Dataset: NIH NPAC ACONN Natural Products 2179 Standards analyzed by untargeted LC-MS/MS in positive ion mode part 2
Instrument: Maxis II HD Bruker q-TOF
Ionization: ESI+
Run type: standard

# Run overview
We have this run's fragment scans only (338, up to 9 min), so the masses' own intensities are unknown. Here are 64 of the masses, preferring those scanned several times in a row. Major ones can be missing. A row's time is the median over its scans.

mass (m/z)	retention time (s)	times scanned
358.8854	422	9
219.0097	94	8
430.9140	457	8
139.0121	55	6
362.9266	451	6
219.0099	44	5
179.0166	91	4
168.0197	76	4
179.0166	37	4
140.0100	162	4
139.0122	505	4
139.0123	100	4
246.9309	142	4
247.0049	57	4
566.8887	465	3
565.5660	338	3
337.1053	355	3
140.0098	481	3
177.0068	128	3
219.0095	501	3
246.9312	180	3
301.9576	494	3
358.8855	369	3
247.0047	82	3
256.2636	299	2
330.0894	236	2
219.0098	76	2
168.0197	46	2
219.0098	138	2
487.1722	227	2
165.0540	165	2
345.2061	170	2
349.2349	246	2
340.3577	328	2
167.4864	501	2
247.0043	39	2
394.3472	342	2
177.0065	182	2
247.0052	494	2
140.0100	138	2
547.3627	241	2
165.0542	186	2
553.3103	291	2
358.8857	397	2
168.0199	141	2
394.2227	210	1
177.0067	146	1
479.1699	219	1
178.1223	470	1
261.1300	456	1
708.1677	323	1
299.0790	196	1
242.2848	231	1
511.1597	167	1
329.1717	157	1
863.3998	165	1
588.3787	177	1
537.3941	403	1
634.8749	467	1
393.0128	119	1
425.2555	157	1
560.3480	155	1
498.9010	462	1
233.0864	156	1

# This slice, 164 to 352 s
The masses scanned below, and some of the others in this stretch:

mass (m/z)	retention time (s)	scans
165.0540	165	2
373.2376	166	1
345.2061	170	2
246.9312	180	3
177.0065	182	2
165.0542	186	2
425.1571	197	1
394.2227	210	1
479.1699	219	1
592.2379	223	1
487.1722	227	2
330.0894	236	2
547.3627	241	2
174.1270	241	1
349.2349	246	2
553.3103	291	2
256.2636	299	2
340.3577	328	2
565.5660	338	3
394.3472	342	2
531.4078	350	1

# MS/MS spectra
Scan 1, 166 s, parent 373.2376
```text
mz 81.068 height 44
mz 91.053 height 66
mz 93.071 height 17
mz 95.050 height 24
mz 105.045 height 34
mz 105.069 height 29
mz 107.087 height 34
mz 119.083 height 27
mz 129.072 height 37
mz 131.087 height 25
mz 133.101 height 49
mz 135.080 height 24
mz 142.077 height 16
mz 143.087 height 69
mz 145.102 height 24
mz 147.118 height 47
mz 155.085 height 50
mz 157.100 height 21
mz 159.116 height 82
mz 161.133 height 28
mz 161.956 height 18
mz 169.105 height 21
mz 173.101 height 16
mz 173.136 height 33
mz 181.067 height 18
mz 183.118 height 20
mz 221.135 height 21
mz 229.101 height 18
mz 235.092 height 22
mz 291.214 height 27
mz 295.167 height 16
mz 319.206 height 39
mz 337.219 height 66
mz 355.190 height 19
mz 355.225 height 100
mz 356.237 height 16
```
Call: The ion is C23H33O4+. Estimated probability 0.99. Likely class: Steroids and steroid derivatives.

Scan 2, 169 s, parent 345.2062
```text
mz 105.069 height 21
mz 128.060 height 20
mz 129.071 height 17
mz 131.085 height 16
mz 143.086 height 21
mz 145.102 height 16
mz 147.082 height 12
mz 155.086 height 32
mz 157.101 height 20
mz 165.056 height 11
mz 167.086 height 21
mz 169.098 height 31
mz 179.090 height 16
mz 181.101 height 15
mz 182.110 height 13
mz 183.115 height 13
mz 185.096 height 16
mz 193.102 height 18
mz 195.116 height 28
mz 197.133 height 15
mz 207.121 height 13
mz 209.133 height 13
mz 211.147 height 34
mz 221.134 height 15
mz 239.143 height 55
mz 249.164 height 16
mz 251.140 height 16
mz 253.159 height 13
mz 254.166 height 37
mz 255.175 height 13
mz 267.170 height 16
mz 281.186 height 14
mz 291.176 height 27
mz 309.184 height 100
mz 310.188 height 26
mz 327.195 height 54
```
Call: The ion is C21H29O4+. Estimated probability 0.97.

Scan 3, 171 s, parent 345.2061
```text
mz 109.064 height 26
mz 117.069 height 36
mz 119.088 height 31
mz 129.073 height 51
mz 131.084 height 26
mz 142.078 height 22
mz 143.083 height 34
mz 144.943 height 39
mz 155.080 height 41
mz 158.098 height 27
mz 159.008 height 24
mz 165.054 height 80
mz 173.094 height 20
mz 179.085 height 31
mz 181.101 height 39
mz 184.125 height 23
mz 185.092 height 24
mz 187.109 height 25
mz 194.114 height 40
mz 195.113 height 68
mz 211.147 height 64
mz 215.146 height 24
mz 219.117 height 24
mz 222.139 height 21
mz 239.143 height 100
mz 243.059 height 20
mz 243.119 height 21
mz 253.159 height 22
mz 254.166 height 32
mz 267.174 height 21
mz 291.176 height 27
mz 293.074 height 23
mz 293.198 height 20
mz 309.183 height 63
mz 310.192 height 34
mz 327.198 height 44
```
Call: The ion is C21H29O4+. Estimated probability 0.98.
Chance of each structure for C21H28O4 [M+H]+:
Anecortave, CC12CCC(=O)C=C1CCC1C2=CCC2(C)C1CCC2(O)C(=O)CO: 33%
CC12CC(O)C3C4CCC(=O)C=C4CCC3C1CCC21CCC(=O)O1: 13%
Carneic acid K, CC(=CCO)C1C(C)=CC2CC(=O)CC(C)C2C1C=CC=CC(=O)O: 5%
something else: 49%

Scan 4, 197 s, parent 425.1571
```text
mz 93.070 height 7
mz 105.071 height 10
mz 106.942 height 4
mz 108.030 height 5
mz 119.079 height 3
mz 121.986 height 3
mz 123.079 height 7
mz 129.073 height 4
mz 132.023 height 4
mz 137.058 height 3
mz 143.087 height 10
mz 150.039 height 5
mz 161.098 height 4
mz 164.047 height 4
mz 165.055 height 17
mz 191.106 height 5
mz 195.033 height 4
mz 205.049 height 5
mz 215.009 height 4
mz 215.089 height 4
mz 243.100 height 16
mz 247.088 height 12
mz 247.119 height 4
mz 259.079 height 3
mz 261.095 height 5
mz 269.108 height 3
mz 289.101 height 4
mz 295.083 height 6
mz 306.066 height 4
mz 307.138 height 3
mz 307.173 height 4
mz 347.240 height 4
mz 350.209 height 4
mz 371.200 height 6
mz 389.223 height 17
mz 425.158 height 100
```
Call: C22H26O7, seen as [M+Na]+; assigned to CCC=C1C=C2CC(OC(=O)c3c(C)cc(OC)cc3O)C(C)(O)C(=O)C2CO1. Estimated probability 1.00.
Chance of each structure for C22H26O7 [M+Na]+:
CCC=C1C=C2CC(OC(=O)c3c(C)cc(OC)cc3O)C(C)(O)C(=O)C2CO1: 100%
something else: 0%

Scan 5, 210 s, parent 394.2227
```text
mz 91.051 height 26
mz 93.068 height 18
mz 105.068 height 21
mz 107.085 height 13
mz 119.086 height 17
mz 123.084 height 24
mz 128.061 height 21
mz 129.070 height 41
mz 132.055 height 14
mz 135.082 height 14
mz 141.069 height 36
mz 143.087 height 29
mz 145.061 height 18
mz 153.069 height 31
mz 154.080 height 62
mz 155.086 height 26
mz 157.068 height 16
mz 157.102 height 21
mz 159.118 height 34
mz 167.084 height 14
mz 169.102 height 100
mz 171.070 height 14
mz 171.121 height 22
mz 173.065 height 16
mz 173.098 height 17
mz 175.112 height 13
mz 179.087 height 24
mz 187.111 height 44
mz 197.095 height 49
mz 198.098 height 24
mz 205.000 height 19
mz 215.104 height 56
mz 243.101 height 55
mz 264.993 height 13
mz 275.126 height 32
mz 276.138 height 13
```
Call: The ion is C21H32NO6+. Estimated probability 0.99. Likely class: Prenol lipids.

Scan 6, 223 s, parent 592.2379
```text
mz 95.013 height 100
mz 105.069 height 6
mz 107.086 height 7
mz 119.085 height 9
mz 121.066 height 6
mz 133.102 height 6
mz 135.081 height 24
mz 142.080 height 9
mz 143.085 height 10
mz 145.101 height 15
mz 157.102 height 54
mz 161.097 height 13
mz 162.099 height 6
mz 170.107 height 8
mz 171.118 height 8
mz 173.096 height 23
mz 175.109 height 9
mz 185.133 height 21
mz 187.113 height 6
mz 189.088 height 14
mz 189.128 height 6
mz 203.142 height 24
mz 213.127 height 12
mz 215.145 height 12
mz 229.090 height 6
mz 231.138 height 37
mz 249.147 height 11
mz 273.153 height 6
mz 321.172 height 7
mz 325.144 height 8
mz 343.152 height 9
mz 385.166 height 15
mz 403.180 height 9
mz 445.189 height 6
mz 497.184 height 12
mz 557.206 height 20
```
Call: Likely formula C29H34O12 ([M+NH4]+, ion C29H38NO12+). Estimated probability 0.95. Likely class: Prenol lipids.

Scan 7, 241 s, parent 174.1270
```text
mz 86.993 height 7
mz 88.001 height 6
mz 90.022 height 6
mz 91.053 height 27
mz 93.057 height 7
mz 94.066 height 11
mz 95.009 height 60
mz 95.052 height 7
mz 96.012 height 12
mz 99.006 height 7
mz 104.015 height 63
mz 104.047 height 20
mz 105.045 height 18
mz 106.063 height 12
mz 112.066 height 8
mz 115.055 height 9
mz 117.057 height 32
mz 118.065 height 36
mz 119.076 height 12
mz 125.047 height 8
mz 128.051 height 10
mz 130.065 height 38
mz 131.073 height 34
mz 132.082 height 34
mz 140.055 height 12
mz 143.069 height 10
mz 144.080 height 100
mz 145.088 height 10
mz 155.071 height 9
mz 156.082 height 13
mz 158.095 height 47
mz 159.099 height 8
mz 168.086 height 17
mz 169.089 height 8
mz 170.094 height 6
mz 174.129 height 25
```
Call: The ion is C12H16N+. Estimated probability 0.97.
Chance of each structure for C12H15N [M+H]+:
2,2,4-Trimethyl-1,2-dihydroquinoline, CC1=CC(C)(C)Nc2ccccc21: 35%
something else: 65%

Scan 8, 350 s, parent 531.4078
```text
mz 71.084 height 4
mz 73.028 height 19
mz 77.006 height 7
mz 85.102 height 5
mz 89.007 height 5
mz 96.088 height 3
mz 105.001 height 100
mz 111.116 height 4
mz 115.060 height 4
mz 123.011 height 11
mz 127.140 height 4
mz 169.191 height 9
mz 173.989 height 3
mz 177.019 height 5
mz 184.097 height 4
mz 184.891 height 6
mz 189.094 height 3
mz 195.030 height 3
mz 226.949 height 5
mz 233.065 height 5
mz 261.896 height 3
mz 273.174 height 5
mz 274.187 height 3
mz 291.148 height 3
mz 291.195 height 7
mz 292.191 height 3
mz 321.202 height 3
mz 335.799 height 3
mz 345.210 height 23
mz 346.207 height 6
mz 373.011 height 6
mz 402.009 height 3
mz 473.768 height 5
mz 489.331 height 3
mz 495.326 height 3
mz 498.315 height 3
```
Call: Likely formula C30H58O5S ([M+H]+, ion C30H59O5S+). Estimated probability 0.94. Likely class: Carboxylic acids and derivatives.

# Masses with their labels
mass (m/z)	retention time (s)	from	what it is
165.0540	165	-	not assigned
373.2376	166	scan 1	C23H33O4+
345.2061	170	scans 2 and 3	C21H29O4+
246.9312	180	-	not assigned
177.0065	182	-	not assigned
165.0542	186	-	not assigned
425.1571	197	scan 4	CCC=C1C=C2CC(OC(=O)c3c(C)cc(OC)cc3O)C(C)(O)C(=O)C2CO1, C22H26O7 [M+Na]+
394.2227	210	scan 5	C21H32NO6+
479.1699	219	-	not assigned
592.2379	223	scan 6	probably C29H34O12 [M+NH4]+
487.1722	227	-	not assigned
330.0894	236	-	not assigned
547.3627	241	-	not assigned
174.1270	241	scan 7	C12H16N+
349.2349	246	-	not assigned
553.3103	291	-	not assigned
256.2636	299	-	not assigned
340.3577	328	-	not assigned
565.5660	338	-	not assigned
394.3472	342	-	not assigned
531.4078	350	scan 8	probably C30H58O5S [M+H]+